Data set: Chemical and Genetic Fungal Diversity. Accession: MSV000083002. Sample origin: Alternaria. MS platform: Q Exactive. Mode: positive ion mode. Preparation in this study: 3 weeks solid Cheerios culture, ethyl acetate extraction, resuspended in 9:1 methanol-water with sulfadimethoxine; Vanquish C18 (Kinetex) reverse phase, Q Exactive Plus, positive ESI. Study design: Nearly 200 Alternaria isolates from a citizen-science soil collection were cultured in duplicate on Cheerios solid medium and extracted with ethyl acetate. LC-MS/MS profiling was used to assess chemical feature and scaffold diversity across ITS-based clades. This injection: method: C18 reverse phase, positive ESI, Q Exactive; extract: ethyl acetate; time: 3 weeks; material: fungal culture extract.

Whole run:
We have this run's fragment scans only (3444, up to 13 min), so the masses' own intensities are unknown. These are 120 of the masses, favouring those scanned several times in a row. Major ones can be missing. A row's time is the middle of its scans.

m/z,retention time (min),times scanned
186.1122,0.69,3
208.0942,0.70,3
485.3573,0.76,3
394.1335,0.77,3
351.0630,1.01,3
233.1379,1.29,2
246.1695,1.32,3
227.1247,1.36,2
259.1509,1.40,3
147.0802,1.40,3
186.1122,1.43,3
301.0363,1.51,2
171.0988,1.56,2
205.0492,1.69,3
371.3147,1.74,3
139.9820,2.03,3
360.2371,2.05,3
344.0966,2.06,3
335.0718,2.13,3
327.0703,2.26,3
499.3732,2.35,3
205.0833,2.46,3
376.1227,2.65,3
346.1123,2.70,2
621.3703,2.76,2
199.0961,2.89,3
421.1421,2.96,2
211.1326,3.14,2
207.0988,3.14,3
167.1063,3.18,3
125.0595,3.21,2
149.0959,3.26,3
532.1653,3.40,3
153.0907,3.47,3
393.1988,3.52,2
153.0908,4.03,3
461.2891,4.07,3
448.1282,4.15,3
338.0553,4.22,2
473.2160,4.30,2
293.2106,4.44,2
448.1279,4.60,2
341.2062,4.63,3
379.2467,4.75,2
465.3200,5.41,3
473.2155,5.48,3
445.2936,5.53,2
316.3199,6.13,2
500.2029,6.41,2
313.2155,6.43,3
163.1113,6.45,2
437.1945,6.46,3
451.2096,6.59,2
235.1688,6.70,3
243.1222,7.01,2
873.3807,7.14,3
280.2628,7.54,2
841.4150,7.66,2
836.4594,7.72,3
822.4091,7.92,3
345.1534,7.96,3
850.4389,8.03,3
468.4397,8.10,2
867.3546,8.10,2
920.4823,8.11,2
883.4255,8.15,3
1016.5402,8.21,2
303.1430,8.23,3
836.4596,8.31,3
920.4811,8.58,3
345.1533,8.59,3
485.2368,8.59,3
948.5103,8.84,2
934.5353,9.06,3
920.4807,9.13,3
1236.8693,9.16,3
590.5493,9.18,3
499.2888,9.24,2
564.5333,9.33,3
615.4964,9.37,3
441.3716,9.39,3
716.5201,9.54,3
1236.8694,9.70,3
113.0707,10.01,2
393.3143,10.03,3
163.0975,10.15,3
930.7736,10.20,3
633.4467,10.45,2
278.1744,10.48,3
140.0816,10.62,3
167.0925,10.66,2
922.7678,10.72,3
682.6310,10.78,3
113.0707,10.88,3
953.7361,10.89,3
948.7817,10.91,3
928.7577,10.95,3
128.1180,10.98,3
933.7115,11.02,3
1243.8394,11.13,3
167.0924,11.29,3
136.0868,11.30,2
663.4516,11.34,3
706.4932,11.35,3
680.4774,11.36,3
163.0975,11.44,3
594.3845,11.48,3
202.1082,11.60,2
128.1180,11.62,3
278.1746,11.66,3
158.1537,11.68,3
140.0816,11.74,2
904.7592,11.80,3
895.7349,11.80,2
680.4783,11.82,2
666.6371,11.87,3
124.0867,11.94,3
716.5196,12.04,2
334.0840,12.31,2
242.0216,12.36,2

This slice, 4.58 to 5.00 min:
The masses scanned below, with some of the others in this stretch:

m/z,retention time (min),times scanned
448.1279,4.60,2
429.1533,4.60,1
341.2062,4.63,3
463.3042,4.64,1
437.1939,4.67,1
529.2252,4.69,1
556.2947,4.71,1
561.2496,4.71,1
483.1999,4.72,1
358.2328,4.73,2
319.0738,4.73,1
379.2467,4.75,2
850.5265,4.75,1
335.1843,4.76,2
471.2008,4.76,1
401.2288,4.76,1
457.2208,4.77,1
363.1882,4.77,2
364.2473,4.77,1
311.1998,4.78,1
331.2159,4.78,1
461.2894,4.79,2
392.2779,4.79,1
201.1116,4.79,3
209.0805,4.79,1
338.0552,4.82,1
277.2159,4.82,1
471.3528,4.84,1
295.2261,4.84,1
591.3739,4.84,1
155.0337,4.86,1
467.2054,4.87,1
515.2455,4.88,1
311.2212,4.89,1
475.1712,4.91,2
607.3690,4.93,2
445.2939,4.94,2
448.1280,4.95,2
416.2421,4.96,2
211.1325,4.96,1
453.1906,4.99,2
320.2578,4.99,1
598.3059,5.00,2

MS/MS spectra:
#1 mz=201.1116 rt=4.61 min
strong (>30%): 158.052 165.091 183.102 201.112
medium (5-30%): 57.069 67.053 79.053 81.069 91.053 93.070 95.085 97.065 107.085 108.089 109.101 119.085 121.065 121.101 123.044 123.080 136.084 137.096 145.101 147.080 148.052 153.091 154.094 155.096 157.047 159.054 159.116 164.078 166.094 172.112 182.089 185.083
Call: C10H17O4+; most likely C10H16O4 as [M+H]+. No structure assigned. (p = 0.95)

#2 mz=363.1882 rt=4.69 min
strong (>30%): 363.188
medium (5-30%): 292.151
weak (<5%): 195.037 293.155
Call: C17H28N2NaO5+; most likely C17H28N2O5 as [M+Na]+. No structure assigned. (p = 0.93). Class: Carboxylic acids and derivatives.
Possible structures for C17H28N2O5 [M+Na]+ (probability):
14% CCCCCCC=CC=C(CCCC(=O)NC(C)C(=O)O)[N+](=O)[O-] (in silico)
3% CC(NC(=O)C(N)CC(=O)OC1C2(C)CCC(C2)C1(C)C)C(=O)O
83% not listed

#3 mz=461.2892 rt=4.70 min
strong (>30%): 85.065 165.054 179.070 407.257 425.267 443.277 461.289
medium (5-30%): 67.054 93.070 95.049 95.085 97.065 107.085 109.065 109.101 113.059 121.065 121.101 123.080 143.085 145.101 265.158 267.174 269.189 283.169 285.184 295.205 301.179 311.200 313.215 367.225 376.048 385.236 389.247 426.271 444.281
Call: Composition C27H41O6+; not identified further. (p = 1.00)

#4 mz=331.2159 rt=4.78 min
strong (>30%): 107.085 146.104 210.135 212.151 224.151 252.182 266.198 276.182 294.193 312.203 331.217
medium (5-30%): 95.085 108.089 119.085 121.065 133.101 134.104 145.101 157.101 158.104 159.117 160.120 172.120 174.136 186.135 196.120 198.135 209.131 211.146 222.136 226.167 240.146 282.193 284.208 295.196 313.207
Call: By mass alone: 145.101 C11H13+, 133.101 C10H13+, 119.085 C9H11+, 107.085 C8H11+, 95.085 C7H11+.

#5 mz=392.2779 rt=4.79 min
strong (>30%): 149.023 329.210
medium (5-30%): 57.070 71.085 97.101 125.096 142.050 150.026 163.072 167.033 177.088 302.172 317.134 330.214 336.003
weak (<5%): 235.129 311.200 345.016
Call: Ion formula probably C23H38NO4+. (p = 0.56)

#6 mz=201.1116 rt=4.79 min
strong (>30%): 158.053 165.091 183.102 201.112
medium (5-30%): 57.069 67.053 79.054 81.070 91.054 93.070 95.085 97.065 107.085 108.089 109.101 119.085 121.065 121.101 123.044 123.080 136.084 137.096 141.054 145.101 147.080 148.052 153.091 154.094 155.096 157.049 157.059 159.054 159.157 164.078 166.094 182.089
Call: C10H17O4+; most likely C10H16O4 as [M+H]+. No structure assigned. (p = 0.95)

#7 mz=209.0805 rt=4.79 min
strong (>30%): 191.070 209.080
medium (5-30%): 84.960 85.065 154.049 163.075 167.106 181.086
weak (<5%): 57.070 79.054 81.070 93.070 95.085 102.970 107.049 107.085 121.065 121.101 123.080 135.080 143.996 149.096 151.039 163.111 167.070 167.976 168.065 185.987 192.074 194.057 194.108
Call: C11H13O4+; most likely C11H12O4 as [M+H]+. No structure assigned. (p = 0.82).
Possible structures for C11H12O4 [M+H]+ (probability):
6% 6-Methoxymellein, COc1cc(O)c2c(c1)CC(C)OC2=O
4% Monaschromone, Cc1c(O)cc2c(c1O)C(=O)OC(C)C2
3% 2,4-dihydroxy-3-methyl-6-(2-oxopropyl)benzaldehyde, CC(=O)Cc1cc(O)c(C)c(O)c1C=O
87% not listed

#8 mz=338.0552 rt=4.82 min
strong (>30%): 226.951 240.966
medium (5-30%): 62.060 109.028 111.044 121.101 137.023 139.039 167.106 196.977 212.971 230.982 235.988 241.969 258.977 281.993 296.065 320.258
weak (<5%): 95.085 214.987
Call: Likely inorganic or metal-containing ion. (p = 0.80)

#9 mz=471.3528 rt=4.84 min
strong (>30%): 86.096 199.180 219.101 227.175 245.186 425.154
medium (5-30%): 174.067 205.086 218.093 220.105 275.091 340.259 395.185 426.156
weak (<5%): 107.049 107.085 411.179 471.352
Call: Ion formula probably C24H47N4O5+. (p = 0.65)

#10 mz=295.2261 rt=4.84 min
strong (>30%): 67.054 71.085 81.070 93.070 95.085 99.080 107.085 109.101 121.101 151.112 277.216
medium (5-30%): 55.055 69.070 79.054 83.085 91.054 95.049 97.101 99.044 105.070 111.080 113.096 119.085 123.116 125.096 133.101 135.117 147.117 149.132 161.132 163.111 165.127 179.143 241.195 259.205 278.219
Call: Composition C18H31O3+; not identified further. (p = 1.00)

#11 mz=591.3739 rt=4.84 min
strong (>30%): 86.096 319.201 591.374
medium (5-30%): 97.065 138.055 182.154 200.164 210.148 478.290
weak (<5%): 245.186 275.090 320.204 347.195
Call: C31H51N4O7+; most likely C31H50N4O7 as [M+H]+. No structure assigned. (p = 0.76)

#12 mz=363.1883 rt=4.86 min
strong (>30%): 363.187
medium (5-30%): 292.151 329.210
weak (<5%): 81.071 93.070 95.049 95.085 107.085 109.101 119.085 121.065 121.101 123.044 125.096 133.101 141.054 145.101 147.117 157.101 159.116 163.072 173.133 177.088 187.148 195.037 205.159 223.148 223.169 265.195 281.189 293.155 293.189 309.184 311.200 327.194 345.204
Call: C17H28N2NaO5+; most likely C17H28N2O5 as [M+Na]+. No structure assigned. This scan alone may not settle the call. (p = 0.86).
Possible structures for C17H28N2O5 [M+Na]+ (probability):
11% CCCCCCC=CC=C(CCCC(=O)NC(C)C(=O)O)[N+](=O)[O-] (in silico)
3% CC(NC(=O)C(N)CC(=O)OC1C2(C)CCC(C2)C1(C)C)C(=O)O
86% not listed

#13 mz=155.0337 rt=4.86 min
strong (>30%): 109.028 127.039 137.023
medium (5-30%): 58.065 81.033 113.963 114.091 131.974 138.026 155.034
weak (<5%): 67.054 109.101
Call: C7H7O4+; most likely C7H6O4 as [M+H]+. No structure assigned. (p = 0.90)

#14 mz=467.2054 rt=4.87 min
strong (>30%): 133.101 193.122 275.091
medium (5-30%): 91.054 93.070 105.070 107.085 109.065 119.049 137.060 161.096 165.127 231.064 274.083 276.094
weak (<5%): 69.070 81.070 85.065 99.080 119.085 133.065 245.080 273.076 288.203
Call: Ion formula probably C27H31O7+. (p = 0.77)

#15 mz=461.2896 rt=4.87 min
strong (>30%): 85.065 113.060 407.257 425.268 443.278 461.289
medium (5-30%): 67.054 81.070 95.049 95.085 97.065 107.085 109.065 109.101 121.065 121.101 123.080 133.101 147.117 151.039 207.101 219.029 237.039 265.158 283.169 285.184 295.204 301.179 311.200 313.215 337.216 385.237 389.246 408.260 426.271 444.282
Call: Composition C27H41O6+; not identified further. (p = 1.00)

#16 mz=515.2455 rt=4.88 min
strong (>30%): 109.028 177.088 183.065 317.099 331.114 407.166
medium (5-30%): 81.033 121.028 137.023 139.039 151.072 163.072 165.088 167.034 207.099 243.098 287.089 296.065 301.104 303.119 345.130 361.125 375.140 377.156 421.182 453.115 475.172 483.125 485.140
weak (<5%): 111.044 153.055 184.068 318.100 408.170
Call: By mass alone: 139.039 C7H7O3+, 109.028 C6H5O2+, 81.033 C5H5O+.

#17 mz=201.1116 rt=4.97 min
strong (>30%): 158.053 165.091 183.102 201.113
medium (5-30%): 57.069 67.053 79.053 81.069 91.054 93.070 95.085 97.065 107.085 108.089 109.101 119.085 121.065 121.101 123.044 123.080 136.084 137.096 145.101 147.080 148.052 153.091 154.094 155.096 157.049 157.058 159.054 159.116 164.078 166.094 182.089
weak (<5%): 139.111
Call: C10H17O4+; most likely C10H16O4 as [M+H]+. No structure assigned. (p = 0.95)

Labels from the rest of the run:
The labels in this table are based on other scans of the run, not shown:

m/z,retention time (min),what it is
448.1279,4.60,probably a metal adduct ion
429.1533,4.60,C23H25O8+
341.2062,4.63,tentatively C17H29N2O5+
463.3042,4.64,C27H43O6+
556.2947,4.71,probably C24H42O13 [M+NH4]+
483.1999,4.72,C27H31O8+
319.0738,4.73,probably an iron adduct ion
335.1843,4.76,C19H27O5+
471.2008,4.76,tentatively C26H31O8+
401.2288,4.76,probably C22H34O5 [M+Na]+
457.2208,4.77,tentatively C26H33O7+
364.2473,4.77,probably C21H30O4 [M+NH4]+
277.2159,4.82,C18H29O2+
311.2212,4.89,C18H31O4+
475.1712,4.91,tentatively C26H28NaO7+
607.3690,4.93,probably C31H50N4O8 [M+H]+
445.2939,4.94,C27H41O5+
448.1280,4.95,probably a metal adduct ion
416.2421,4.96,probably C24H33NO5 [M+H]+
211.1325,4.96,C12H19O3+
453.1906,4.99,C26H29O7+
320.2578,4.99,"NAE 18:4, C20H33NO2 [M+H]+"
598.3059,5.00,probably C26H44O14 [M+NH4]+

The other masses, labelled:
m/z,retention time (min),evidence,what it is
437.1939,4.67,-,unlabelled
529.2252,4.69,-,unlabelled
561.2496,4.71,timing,probably [M+Na]+ of the molecule that gives 556.2947 (C24H42O13)
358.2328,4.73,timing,probably [M+NH4]+ of the molecule that gives 363.1882 (C17H28N2O5)
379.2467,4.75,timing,probably [M+H]+ of the molecule that gives 401.2288 (C22H34O5)
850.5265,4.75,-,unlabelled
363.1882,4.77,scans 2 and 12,probably C17H28N2O5 [M+Na]+
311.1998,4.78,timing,probably [M+H-2H2O]+ of the molecule that gives 364.2473 (C21H30O4)
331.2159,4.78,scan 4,unlabelled
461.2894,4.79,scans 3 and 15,C27H41O6+
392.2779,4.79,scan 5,tentatively C23H38NO4+
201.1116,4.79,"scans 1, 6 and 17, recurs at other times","probably C10H16O4 [M+H]+ (perhaps background, or a peak's tail)"
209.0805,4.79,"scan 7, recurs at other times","probably C11H12O4 [M+H]+ (perhaps background, or a peak's tail)"
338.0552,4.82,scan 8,probably an inorganic or metal-containing ion
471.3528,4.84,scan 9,tentatively C24H47N4O5+
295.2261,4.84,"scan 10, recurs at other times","C18H31O3+ (perhaps background, or a peak's tail)"
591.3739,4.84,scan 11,probably C31H50N4O7 [M+H]+
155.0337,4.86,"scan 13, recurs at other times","probably C7H6O4 [M+H]+ (perhaps background, or a peak's tail)"
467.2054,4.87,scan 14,tentatively C27H31O7+
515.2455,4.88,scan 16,unlabelled

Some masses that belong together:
- At 4.71 min, 2 masses probably come from one molecule, C24H42O13: 556.2947 [M+NH4]+ and 561.2496 [M+Na]+.
- At 4.76 min, 2 masses probably come from one molecule, C22H34O5: 401.2288 [M+Na]+ and 379.2467 [M+H]+.
- At 4.77 min, 2 masses probably come from one molecule, C17H28N2O5: 363.1882 [M+Na]+ and 358.2328 [M+NH4]+.
- At 4.77 min, 2 masses probably come from one molecule, C21H30O4: 364.2473 [M+NH4]+ and 311.1998 [M+H-2H2O]+.